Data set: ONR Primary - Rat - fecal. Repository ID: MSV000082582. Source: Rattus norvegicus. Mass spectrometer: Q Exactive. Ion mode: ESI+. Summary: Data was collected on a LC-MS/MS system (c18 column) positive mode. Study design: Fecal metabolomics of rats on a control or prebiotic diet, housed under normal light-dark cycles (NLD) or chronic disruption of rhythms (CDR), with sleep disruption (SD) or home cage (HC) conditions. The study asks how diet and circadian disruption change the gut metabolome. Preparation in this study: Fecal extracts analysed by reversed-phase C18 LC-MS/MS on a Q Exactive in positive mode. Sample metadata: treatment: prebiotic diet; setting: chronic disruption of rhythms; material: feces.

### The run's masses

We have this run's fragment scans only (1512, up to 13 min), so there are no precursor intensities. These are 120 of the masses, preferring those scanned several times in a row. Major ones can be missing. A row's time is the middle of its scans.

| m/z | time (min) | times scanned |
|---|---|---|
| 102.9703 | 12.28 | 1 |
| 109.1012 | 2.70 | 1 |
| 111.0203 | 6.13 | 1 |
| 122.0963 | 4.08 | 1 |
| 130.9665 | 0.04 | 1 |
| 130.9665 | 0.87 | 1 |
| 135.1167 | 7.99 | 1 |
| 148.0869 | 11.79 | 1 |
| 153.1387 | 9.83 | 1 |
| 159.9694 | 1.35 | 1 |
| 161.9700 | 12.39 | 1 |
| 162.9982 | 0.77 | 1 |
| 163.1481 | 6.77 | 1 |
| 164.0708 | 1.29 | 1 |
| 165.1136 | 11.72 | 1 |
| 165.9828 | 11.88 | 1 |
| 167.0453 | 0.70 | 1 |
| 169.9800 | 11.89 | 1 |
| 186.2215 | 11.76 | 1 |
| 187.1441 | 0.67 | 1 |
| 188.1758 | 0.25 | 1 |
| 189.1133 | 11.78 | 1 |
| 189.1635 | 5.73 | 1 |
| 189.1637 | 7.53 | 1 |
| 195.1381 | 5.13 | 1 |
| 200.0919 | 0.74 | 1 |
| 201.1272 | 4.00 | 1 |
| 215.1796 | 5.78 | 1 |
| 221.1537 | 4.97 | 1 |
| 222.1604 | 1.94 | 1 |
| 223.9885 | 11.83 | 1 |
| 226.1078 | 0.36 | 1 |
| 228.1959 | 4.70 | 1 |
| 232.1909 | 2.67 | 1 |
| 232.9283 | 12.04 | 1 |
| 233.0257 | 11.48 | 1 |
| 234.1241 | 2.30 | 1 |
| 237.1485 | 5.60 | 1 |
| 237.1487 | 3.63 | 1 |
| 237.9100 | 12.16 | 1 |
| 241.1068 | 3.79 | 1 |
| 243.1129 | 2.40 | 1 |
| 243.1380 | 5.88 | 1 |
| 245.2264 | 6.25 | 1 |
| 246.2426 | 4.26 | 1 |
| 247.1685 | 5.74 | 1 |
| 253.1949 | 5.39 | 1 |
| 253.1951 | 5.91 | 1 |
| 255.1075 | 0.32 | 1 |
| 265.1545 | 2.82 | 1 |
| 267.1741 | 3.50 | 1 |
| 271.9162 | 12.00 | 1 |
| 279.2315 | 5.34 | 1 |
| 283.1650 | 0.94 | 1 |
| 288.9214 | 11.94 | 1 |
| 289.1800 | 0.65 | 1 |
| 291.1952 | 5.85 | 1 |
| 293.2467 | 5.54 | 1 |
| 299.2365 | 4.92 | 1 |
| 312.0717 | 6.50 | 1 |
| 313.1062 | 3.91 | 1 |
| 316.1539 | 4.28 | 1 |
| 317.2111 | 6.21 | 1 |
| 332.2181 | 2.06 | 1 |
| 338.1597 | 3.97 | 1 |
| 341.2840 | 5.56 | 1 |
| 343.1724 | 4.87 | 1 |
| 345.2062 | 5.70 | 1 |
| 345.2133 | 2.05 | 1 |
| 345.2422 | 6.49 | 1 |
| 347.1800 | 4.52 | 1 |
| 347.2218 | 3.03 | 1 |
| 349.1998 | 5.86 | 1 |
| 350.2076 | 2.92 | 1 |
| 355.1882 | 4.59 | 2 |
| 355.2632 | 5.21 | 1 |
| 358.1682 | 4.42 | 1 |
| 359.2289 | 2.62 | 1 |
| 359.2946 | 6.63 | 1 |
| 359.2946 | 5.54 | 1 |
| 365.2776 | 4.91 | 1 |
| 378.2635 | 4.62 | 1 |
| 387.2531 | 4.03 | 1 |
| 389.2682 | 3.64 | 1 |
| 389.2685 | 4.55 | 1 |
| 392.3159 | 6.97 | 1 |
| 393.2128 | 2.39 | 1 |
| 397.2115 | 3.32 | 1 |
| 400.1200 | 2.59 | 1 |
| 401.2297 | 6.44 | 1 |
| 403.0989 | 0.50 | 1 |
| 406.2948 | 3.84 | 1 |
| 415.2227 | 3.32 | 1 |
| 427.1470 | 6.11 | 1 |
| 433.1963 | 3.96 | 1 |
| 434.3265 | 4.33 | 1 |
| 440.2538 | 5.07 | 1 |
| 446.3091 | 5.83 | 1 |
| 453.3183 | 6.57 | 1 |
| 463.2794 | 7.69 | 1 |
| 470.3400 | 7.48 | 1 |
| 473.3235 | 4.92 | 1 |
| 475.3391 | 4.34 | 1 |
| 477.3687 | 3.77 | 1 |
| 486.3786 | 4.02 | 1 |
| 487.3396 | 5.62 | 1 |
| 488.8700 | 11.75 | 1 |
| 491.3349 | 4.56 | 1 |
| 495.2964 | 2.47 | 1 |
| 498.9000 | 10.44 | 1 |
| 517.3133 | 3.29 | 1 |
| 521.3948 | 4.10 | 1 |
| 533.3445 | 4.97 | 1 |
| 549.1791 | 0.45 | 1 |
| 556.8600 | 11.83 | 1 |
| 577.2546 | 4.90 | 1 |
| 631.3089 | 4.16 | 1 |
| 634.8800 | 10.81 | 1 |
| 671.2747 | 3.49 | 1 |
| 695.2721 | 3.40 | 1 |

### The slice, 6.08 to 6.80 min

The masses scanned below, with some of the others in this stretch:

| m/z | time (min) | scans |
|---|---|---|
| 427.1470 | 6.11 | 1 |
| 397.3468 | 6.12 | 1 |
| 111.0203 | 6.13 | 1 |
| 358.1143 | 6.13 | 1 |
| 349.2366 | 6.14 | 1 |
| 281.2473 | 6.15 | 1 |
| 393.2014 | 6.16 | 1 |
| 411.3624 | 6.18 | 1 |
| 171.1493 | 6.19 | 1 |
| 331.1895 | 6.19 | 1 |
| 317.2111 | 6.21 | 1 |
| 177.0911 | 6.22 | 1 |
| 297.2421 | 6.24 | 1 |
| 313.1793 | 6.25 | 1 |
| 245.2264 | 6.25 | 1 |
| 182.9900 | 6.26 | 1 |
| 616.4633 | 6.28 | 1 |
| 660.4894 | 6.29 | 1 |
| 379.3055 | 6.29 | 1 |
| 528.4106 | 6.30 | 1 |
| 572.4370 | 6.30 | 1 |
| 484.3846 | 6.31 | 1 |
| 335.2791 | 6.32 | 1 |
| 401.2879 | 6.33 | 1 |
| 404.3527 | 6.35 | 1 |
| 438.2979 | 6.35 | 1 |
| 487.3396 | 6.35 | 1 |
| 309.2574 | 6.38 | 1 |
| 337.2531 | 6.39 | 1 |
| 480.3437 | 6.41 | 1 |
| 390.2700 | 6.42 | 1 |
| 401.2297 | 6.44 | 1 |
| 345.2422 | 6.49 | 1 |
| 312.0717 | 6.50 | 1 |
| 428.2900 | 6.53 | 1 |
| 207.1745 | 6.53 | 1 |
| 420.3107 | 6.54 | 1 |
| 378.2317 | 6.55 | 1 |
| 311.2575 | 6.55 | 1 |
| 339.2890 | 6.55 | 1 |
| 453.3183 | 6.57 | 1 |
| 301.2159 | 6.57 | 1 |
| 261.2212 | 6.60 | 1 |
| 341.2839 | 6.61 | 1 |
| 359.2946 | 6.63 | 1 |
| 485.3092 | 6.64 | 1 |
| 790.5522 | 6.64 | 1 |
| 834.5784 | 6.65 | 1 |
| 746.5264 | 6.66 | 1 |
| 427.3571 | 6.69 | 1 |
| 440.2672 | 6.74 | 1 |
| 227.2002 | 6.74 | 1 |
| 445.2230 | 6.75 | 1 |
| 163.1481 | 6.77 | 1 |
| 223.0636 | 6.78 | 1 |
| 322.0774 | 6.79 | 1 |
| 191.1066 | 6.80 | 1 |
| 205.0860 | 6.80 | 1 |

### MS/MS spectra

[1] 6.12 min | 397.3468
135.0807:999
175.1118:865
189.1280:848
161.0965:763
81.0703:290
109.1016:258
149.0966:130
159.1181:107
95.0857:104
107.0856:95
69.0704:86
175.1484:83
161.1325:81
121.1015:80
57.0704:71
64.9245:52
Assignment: Composition C28H45O+; not identified further. (p = 0.94).
Annotated peaks:
- 57.0704: C4H9+
- 69.0704: C5H9+
- 81.0703: C6H9+
- 95.0857: C7H11+
- 107.0856: C8H11+
- 109.1016: C8H13+
- 121.1015: C9H13+
- 135.0807: C9H11O+
- 149.0966: C10H13O+
- 161.0965: C11H13O+
- 161.1325: C12H17+
- 175.1118: C12H15O+
- 175.1484: C13H19+
- 189.1280: C13H17O+

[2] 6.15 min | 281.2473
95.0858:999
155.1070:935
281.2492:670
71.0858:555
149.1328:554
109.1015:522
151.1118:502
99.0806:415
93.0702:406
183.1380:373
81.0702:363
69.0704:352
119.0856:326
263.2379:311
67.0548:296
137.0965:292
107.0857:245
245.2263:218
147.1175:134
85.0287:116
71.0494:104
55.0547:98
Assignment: Composition C18H33O2+; not identified further. (p = 1.00).
Annotated peaks:
- 55.0547: C4H7+
- 67.0548: C5H7+
- 69.0704: C5H9+
- 71.0494: C4H7O+
- 71.0858: C5H11+
- 81.0702: C6H9+
- 85.0287: C4H5O2+ (loss of C14H28)
- 93.0702: C7H9+ (loss of C11H24O2)
- 95.0858: C7H11+ (loss of C11H22O2)
- 99.0806: C6H11O+ (loss of C12H22O)
- 107.0857: C8H11+ (loss of C10H22O2)
- 109.1015: C8H13+ (loss of C10H20O2)
- 119.0856: C9H11+
- 137.0965: C9H13O+ (loss of C9H20O)
- 147.1175: C11H15+
- 149.1328: C11H17+ (loss of C7H16O2)
- 151.1118: C10H15O+ (loss of C8H18O)
- 155.1070: C9H15O2+ (loss of C9H18)
- 183.1380: C11H19O2+ (loss of C7H14)
- 245.2263: C18H29+ (loss of 2 H2O)
- 263.2379: C18H31O+ (loss of H2O)
- 281.2492: precursor

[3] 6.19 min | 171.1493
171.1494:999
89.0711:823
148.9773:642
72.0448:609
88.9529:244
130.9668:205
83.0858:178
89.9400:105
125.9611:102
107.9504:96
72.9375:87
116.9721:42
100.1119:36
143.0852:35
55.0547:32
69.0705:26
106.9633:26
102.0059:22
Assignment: Composition C9H19N2O+; not identified further. (p = 0.96).
Possible structures for C9H18N2O [M+H]+ (probability):
- 3-Cyclohexyl-1,1-dimethylurea, CN(C)C(=O)NC1CCCCC1, p=38%
- not listed, p=62%
Annotated peaks:
- 72.0448: C3H6NO+ (loss of C6H13N)
- 83.0858: C6H11+ (loss of C3H8N2O)
- 89.0711: C3H9N2O+ (loss of C6H10)
- 100.1119: C6H14N+ (loss of C3H5NO)
- 171.1494: precursor

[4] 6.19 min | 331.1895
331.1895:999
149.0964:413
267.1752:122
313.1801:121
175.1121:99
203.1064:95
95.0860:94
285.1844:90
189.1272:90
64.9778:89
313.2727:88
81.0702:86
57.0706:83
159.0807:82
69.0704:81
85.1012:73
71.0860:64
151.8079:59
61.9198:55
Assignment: Composition C20H27O4+; not identified further. (p = 0.98).
Possible structures for C20H26O4 [M+H]+ (probability):
- 15-Hydroxy-7-oxodehydroabietic acid, CC(C)(O)c1ccc2c(c1)C(=O)CC1C(C)(C(=O)O)CCCC21C, p=13%
- CC(C)c1c(O)ccc2c1CCC1C(C)(C(=O)O)CC(=O)CC21C, p=5%
- not listed, p=82%
Annotated peaks:
- 57.0706: C4H9+
- 69.0704: C5H9+
- 71.0860: C5H11+
- 81.0702: C6H9+
- 85.1012: C6H13+
- 95.0860: C7H11+
- 149.0964: C10H13O+ (loss of C10H14O3)
- 159.0807: C11H11O+ (loss of C9H16O3)
- 175.1121: C12H15O+ (loss of C8H12O3)
- 189.1272: C13H17O+ (loss of C7H10O3)
- 203.1064: C13H15O2+ (loss of C7H12O2)
- 267.1752: C19H23O+ (loss of CH2O2 + H2O)
- 285.1844: C19H25O2+ (loss of CH2O2)
- 313.1801: C20H25O3+ (loss of H2O)
- 331.1895: precursor

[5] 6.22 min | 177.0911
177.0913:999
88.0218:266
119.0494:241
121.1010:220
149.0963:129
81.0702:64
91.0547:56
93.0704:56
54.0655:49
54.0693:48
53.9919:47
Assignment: Composition C11H13O2+; not identified further. (p = 1.00).
Annotated peaks:
- 81.0702: C6H9+ (loss of C5H4O2)
- 91.0547: C7H7+ (loss of C4H6O2)
- 93.0704: C7H9+ (loss of C4H4O2)
- 119.0494: C8H7O+ (loss of C3H6O)
- 121.1010: C9H13+ (loss of C2O2)
- 149.0963: C10H13O+ (loss of CO)
- 177.0913: precursor

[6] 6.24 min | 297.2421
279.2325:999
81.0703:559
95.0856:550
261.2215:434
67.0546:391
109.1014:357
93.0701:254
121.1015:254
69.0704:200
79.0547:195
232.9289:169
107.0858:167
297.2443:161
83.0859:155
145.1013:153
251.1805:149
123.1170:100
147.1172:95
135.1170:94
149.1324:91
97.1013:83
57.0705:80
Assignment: Composition C18H33O3+; not identified further. (p = 1.00).
Annotated peaks:
- 57.0705: C4H9+
- 67.0546: C5H7+
- 69.0704: C5H9+
- 79.0547: C6H7+
- 81.0703: C6H9+
- 83.0859: C6H11+
- 93.0701: C7H9+
- 95.0856: C7H11+
- 97.1013: C7H13+
- 107.0858: C8H11+ (loss of C10H22O3)
- 109.1014: C8H13+ (loss of C10H20O3)
- 121.1015: C9H13+ (loss of C9H20O3)
- 123.1170: C9H15+ (loss of C9H18O3)
- 135.1170: C10H15+ (loss of C8H18O3)
- 145.1013: C11H13+
- 147.1172: C11H15+
- 149.1324: C11H17+ (loss of C7H16O3)
- 261.2215: C18H29O+ (loss of 2 H2O)
- 279.2325: C18H31O2+ (loss of H2O)
- 297.2443: precursor

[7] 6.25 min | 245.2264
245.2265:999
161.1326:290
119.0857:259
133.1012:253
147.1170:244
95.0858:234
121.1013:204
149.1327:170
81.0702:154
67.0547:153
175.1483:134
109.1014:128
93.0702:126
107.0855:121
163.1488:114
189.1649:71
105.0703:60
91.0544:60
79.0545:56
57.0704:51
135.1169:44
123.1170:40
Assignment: Composition C18H29+; not identified further. (p = 1.00).
Annotated peaks:
- 57.0704: C4H9+ (loss of C14H20)
- 67.0547: C5H7+ (loss of C13H22)
- 79.0545: C6H7+ (loss of C12H22)
- 81.0702: C6H9+ (loss of C12H20)
- 91.0544: C7H7+ (loss of C11H22)
- 93.0702: C7H9+ (loss of C11H20)
- 95.0858: C7H11+ (loss of C11H18)
- 105.0703: C8H9+ (loss of C10H20)
- 107.0855: C8H11+ (loss of C10H18)
- 109.1014: C8H13+ (loss of C10H16)
- 119.0857: C9H11+ (loss of C9H18)
- 121.1013: C9H13+ (loss of C9H16)
- 123.1170: C9H15+ (loss of C9H14)
- 133.1012: C10H13+ (loss of C8H16)
- 135.1169: C10H15+ (loss of C8H14)
- 147.1170: C11H15+ (loss of C7H14)
- 149.1327: C11H17+ (loss of C7H12)
- 161.1326: C12H17+ (loss of C6H12)
- 163.1488: C12H19+ (loss of C6H10)
- 175.1483: C13H19+ (loss of C5H10)
- 189.1649: C14H21+ (loss of C4H8)
- 245.2265: precursor

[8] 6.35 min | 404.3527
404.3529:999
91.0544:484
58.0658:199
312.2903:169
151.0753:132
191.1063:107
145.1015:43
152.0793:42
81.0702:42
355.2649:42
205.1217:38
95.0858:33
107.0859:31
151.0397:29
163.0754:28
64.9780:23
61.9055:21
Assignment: C26H46NO2+; most likely C26H46NO2 as [M]+. No structure assigned. (p = 0.88).
Annotated peaks:
- 58.0658: C3H8N+
- 81.0702: C6H9+
- 91.0544: C7H7+
- 95.0858: C7H11+
- 107.0859: C8H11+
- 145.1015: C11H13+
- 151.0753: C9H11O2+
- 163.0754: C10H11O2+
- 191.1063: C12H15O2+
- 205.1217: C13H17O2+ (loss of C13H29N)
- 312.2903: C19H38NO2+ (loss of C7H8)
- 404.3529: precursor

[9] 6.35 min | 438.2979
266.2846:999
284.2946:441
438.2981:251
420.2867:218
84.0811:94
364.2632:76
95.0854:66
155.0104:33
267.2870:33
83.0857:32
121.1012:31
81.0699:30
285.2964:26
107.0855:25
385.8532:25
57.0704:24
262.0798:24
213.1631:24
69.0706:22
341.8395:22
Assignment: Lipid LPE O-16:1 (C21H44NO6P, [M+H]+), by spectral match. The chain is known only by its carbons and double bonds.
Annotated peaks:
- 81.0699: C6H9+
- 83.0857: C6H11+
- 84.0811: C5H10N+
- 95.0854: C7H11+
- 155.0104: C3H8O5P+
- 266.2846: C18H36N+ (loss of C3H9O6P)
- 284.2946: C18H38NO+ (loss of C3H7O5P)
- 420.2867: C21H43NO5P+ (loss of H2O)
- 438.2981: precursor

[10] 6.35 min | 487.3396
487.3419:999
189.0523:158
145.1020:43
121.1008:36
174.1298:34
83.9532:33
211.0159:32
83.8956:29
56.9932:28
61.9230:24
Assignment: Fragments with one fitting formula: 145.1020 C11H13+, 121.1008 C9H13+. Formula: undetermined. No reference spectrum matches.

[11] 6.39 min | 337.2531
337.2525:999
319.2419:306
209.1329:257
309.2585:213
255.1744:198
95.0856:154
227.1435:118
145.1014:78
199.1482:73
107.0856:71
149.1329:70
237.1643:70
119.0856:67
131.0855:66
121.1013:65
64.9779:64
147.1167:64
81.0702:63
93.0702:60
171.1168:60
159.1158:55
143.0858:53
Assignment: Composition C24H33O+; not identified further. (p = 0.90).
Annotated peaks:
- 81.0702: C6H9+
- 93.0702: C7H9+
- 95.0856: C7H11+
- 107.0856: C8H11+
- 119.0856: C9H11+
- 121.1013: C9H13+
- 131.0855: C10H11+
- 143.0858: C11H11+ (loss of C13H22O)
- 145.1014: C11H13+ (loss of C13H20O)
- 147.1167: C11H15+ (loss of C13H18O)
- 149.1329: C11H17+ (loss of C13H16O)
- 171.1168: C13H15+ (loss of C11H18O)
- 199.1482: C15H19+ (loss of C9H14O)
- 209.1329: C16H17+ (loss of C8H16O)
- 227.1435: C16H19O+ (loss of C8H14)
- 237.1643: C18H21+ (loss of C6H12O)
- 255.1744: C18H23O+ (loss of C6H10)
- 309.2585: C23H33+ (loss of CO)
- 319.2419: C24H31+ (loss of H2O)
- 337.2525: precursor

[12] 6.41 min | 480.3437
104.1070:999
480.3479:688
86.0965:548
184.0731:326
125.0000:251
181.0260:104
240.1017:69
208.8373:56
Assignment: Composition C24H51NO6P+; not identified further. (p = 1.00). Class: Glycerophospholipids.
Annotated peaks:
- 86.0965: C5H12N+
- 104.1070: C5H14NO+
- 125.0000: C2H6O4P+
- 181.0260: C5H10O5P+
- 184.0731: C5H15NO4P+
- 480.3479: precursor

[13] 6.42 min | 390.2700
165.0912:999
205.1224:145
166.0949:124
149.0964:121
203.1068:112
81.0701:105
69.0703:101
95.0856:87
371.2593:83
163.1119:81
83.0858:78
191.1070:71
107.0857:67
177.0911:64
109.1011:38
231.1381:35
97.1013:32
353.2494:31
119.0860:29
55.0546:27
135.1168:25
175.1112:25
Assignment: Fragments with one fitting formula: 163.1119 C11H15O+, 149.0964 C10H13O+, 107.0857 C8H11+, 95.0856 C7H11+, 83.0858 C6H11+, 81.0701 C6H9+, 69.0703 C5H9+. Formula: undetermined. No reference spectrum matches.

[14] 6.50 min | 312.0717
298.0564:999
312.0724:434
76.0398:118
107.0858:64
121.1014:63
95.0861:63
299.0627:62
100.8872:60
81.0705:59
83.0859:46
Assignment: Formula C13H13NO8 ([M+H]+), rings plus double bonds: 8. No structure assigned.
Annotated peaks:
- 76.0398: C2H6NO2+
- 81.0705: C6H9+
- 95.0861: C7H11+
- 107.0858: C8H11+
- 298.0564: C12H12NO8+ (loss of CH2)
- 312.0724: precursor

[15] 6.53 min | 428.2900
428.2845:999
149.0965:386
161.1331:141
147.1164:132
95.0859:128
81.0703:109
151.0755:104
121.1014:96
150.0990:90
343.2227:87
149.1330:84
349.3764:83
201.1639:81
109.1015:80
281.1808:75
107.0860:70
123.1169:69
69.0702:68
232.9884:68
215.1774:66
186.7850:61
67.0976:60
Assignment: Fragments with one fitting formula: 161.1331 C12H17+, 149.1330 C11H17+, 149.0965 C10H13O+, 147.1164 C11H15+, 123.1169 C9H15+, 121.1014 C9H13+, 109.1015 C8H13+, 107.0860 C8H11+, 95.0859 C7H11+, 81.0703 C6H9+, 69.0702 C5H9+. Ranked ion formulas (unconfirmed): C25H38N3O3+, score 0.18. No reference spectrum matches.

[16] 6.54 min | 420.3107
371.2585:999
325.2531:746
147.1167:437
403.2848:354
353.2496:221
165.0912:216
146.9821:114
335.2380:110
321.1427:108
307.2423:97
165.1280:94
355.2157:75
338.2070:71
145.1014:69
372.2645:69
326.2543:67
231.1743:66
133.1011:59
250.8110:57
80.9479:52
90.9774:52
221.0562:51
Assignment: Composition C25H42NO4+; not identified further. (p = 1.00). Class: Steroids and steroid derivatives.
Annotated peaks:
- 133.1011: C10H13+
- 145.1014: C11H13+
- 147.1167: C11H15+
- 165.0912: C10H13O2+
- 165.1280: C11H17O+
- 231.1743: C16H23O+ (loss of C9H19NO3)
- 307.2423: C23H31+
- 325.2531: C23H33O+
- 335.2380: C24H31O+
- 353.2496: C24H33O2+
- 371.2585: C24H35O3+
- 403.2848: C25H39O4+ (loss of NH3)

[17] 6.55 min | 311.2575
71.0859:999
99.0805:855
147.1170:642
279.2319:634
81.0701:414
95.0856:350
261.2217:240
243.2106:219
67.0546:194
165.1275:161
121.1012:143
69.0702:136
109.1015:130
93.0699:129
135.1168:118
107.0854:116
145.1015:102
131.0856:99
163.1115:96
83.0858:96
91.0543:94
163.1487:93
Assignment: Composition C19H35O3+; not identified further. (p = 1.00). Class: Fatty Acyls.
Annotated peaks:
- 67.0546: C5H7+
- 69.0702: C5H9+
- 71.0859: C5H11+
- 81.0701: C6H9+
- 83.0858: C6H11+
- 91.0543: C7H7+
- 93.0699: C7H9+
- 95.0856: C7H11+
- 99.0805: C6H11O+
- 107.0854: C8H11+
- 109.1015: C8H13+
- 121.1012: C9H13+ (loss of C10H22O3)
- 131.0856: C10H11+
- 135.1168: C10H15+ (loss of C9H20O3)
- 145.1015: C11H13+
- 147.1170: C11H15+
- 163.1115: C11H15O+
- 163.1487: C12H19+ (loss of C7H16O3)
- 165.1275: C11H17O+ (loss of C8H18O2)
- 243.2106: C18H27+
- 261.2217: C18H29O+
- 279.2319: C18H31O2+ (loss of CH4O)

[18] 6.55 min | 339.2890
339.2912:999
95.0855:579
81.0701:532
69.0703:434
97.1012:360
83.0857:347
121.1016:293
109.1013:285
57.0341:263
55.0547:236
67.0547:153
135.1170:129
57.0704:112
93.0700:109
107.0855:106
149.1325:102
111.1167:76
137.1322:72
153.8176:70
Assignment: C21H39O3+; most likely C21H40O4 as [M+H-H2O]+. No structure assigned. (p = 0.97). Class: Glycerolipids.
Annotated peaks:
- 55.0547: C4H7+
- 57.0341: C3H5O+
- 57.0704: C4H9+
- 67.0547: C5H7+
- 69.0703: C5H9+
- 81.0701: C6H9+
- 83.0857: C6H11+
- 93.0700: C7H9+
- 95.0855: C7H11+
- 97.1012: C7H13+
- 107.0855: C8H11+
- 109.1013: C8H13+
- 111.1167: C8H15+
- 121.1016: C9H13+
- 135.1170: C10H15+
- 137.1322: C10H17+
- 149.1325: C11H17+ (loss of C10H22O3)
- 339.2912: precursor

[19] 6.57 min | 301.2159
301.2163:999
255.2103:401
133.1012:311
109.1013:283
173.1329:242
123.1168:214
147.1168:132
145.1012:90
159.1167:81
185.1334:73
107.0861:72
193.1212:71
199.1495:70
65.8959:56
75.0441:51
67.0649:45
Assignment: Composition C20H29O2+; not identified further. (p = 1.00).
Annotated peaks:
- 75.0441: C3H7O2+
- 107.0861: C8H11+ (loss of C12H18O2)
- 109.1013: C8H13+ (loss of C12H16O2)
- 123.1168: C9H15+ (loss of C11H14O2)
- 133.1012: C10H13+ (loss of C10H16O2)
- 145.1012: C11H13+ (loss of C9H16O2)
- 147.1168: C11H15+ (loss of C9H14O2)
- 159.1167: C12H15+ (loss of C8H14O2)
- 173.1329: C13H17+ (loss of C7H12O2)
- 185.1334: C14H17+ (loss of C6H12O2)
- 255.2103: C19H27+ (loss of CH2O2)
- 301.2163: precursor

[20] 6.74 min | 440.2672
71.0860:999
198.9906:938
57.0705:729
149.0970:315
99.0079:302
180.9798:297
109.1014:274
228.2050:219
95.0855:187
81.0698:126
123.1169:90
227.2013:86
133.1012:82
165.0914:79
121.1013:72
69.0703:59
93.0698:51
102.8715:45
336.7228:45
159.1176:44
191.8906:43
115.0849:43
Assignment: Tentatively Docusate, CCCCC(CC)COC(=O)CC(C(=O)OCC(CC)CCCC)S(=O)(=O)O (C20H38O7S, [M+NH4]+). (p = 0.55).
Possible structures for C20H38O7S [M+NH4]+ (probability):
- Docusate, CCCCC(CC)COC(=O)CC(C(=O)OCC(CC)CCCC)S(=O)(=O)O, p=55%
- 1,4-di(octan-3-yloxy)-1,4-dioxobutane-2-sulfonic acid, CCCCCC(CC)OC(=O)CC(C(=O)OC(CC)CCCCC)S(=O)(=O)O, p=12%
- 1,4-di(octan-2-yloxy)-1,4-dioxobutane-2-sulfonic acid, CCCCCCC(C)OC(=O)CC(C(=O)OC(C)CCCCCC)S(=O)(=O)O, p=6%
- 1,4-bis(6-methylheptoxy)-1,4-dioxobutane-2-sulfonic acid, CC(C)CCCCCOC(=O)CC(C(=O)OCCCCCC(C)C)S(=O)(=O)O, p=4%
- CC(COC(=O)CC(C(=O)OCC(C)CC(C)(C)C)S(=O)(=O)O)CC(C)(C)C, p=4%
- not listed, p=19%
Annotated peaks:
- 57.0705: C4H9+
- 69.0703: C5H9+
- 71.0860: C5H11+
- 81.0698: C6H9+
- 93.0698: C7H9+
- 95.0855: C7H11+
- 99.0079: C4H3O3+
- 109.1014: C8H13+
- 121.1013: C9H13+
- 123.1169: C9H15+
- 133.1012: C10H13+
- 149.0970: C10H13O+
- 159.1176: C12H15+
- 165.0914: C10H13O2+
- 180.9798: C4H5O6S+
- 198.9906: C4H7O7S+
- 227.2013: C14H27O2+

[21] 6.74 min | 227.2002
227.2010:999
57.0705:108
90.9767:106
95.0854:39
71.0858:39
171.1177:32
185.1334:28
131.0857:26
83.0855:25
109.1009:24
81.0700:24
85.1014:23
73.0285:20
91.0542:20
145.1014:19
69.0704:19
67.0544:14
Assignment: Composition C14H27O2+; not identified further. (p = 1.00). Class: Fatty Acyls.
Annotated peaks:
- 57.0705: C4H9+ (loss of C10H18O2)
- 67.0544: C5H7+ (loss of C9H20O2)
- 69.0704: C5H9+ (loss of C9H18O2)
- 71.0858: C5H11+ (loss of C9H16O2)
- 73.0285: C3H5O2+ (loss of C11H22)
- 81.0700: C6H9+ (loss of C8H18O2)
- 83.0855: C6H11+ (loss of C8H16O2)
- 85.1014: C6H13+ (loss of C8H14O2)
- 91.0542: C7H7+
- 95.0854: C7H11+ (loss of C7H16O2)
- 109.1009: C8H13+ (loss of C6H14O2)
- 227.2010: precursor

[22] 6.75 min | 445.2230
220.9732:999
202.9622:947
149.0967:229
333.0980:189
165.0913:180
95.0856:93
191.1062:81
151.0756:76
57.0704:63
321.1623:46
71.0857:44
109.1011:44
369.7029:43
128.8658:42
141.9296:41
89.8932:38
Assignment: Comes out with scan 20, and together they fit one molecule, C20H38O7S, as [M+NH4]+ there and [M+Na]+ here. [M+Na]+ of C20H38O7S, probably Docusate, CCCCC(CC)COC(=O)CC(C(=O)OCC(CC)CCCC)S(=O)(=O)O. (p = 0.86). Class: Fatty Acyls.
Possible structures for C20H38O7S [M+Na]+ (probability):
- Docusate, CCCCC(CC)COC(=O)CC(C(=O)OCC(CC)CCCC)S(=O)(=O)O, p=86%
- not listed, p=14%
Annotated peaks:
- 57.0704: C4H9+ from *CCCC
- 71.0857: C5H11+
- 95.0856: C7H11+
- 109.1011: C8H13+
- 149.0967: C10H13O+
- 151.0756: C9H11O2+
- 165.0913: C10H13O2+
- 191.1062: C12H15O2+
- 202.9622: C4H4NaO6S+
- 220.9732: C4H6NaO7S+
- 333.0980: C12H22NaO7S+ (loss of C8H16)

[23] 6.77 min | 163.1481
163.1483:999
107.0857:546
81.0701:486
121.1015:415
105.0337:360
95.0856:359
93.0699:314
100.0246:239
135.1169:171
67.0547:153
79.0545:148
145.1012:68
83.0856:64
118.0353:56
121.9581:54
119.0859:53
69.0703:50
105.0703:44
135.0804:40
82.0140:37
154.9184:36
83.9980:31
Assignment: Composition C12H19+; not identified further. (p = 0.99).
Annotated peaks:
- 67.0547: C5H7+ (loss of C7H12)
- 69.0703: C5H9+ (loss of C7H10)
- 79.0545: C6H7+ (loss of C6H12)
- 81.0701: C6H9+ (loss of C6H10)
- 83.0856: C6H11+ (loss of C6H8)
- 93.0699: C7H9+ (loss of C5H10)
- 95.0856: C7H11+ (loss of C5H8)
- 105.0703: C8H9+ (loss of C4H10)
- 107.0857: C8H11+ (loss of C4H8)
- 119.0859: C9H11+ (loss of C3H8)
- 121.1015: C9H13+ (loss of C3H6)
- 135.1169: C10H15+ (loss of C2H4)
- 163.1483: precursor

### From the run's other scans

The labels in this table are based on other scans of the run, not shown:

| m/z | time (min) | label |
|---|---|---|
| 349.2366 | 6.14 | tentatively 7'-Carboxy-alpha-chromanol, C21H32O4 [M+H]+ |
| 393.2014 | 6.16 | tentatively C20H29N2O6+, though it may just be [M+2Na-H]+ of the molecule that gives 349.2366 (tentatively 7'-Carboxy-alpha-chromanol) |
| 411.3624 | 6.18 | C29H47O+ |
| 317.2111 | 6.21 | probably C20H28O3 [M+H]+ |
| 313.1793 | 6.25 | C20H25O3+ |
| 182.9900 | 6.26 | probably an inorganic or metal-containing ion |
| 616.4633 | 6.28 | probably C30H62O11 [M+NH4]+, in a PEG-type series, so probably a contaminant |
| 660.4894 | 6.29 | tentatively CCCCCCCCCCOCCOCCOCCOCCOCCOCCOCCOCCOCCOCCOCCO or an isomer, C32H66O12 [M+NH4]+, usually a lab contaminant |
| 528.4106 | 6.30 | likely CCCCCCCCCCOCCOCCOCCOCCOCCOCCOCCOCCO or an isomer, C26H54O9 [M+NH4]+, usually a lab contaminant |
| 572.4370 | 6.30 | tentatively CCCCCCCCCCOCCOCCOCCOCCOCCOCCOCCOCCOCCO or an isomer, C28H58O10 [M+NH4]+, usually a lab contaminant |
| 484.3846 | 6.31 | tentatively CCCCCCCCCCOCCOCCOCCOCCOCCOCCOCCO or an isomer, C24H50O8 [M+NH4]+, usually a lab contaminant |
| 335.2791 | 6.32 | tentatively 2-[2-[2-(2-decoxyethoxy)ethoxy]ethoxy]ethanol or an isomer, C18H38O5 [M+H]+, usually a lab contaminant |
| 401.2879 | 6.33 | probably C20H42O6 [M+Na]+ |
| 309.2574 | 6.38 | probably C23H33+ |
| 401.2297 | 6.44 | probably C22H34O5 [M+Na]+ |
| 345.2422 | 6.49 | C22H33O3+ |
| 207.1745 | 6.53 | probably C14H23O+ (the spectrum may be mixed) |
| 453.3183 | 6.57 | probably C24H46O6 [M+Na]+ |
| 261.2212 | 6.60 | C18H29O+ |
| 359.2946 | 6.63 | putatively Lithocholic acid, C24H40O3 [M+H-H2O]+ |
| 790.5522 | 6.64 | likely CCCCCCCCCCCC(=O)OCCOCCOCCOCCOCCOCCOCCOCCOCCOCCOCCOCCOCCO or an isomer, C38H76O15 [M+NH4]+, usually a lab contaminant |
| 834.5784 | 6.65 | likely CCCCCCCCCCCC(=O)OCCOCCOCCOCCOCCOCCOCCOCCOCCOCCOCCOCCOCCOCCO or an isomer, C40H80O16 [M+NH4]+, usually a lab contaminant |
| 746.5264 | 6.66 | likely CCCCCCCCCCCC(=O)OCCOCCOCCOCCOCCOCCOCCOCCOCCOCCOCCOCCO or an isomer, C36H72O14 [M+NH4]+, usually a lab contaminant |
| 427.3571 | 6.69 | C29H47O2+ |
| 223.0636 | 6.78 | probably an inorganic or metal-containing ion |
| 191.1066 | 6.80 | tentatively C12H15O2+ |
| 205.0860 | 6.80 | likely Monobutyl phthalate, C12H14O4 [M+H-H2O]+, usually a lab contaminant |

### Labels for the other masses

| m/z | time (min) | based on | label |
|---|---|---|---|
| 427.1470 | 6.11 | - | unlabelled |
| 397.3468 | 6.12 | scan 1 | C28H45O+ |
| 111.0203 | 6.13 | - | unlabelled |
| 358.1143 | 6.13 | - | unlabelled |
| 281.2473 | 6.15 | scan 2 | C18H33O2+ |
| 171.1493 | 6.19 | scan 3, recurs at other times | C9H19N2O+ (perhaps background, or a peak's tail) |
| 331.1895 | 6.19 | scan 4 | C20H27O4+ |
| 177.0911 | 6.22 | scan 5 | C11H13O2+ |
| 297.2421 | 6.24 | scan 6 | C18H33O3+ |
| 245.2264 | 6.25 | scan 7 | C18H29+ |
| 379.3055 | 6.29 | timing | probably [M+H]+ of the molecule that gives 401.2879 (C20H42O6) |
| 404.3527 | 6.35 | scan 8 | probably C26H46NO2 [M]+ |
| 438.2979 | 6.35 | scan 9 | putatively LPE O-16:1, C21H44NO6P [M+H]+ |
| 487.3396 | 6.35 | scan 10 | unlabelled |
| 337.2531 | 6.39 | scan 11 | C24H33O+ |
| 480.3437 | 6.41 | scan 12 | C24H51NO6P+ |
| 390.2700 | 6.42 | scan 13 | unlabelled |
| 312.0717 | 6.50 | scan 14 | probably C13H13NO8 [M+H]+ |
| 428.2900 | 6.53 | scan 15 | unlabelled |
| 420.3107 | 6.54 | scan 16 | C25H42NO4+ |
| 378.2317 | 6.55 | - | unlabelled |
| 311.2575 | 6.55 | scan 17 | C19H35O3+ |
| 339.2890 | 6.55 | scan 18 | probably C21H40O4 [M+H-H2O]+ |
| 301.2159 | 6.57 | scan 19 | C20H29O2+ |
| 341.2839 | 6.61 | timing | probably [M+H-2H2O]+ of the molecule that gives 359.2946 (putatively Lithocholic acid) |
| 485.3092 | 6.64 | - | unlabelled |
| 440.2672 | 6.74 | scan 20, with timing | probably [M+NH4]+ of the molecule that gives 445.2230 (likely Docusate), usually a lab contaminant |
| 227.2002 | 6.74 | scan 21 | C14H27O2+ |
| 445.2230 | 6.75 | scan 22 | likely Docusate, C20H38O7S [M+Na]+, usually a lab contaminant |
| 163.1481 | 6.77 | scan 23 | C12H19+ |
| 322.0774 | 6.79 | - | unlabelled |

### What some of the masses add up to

- At 6.33 min, 2 masses probably come from one molecule, C20H42O6: 401.2879 [M+Na]+ and 379.3055 [M+H]+.
- At 6.63 min, 2 masses probably come from one molecule, putatively Lithocholic acid (C24H40O3): 359.2946 [M+H-H2O]+ and 341.2839 [M+H-2H2O]+.
- At 6.75 min, 2 masses probably come from one molecule, likely Docusate (C20H38O7S), usually a lab contaminant: 445.2230 [M+Na]+ and 440.2672 [M+NH4]+.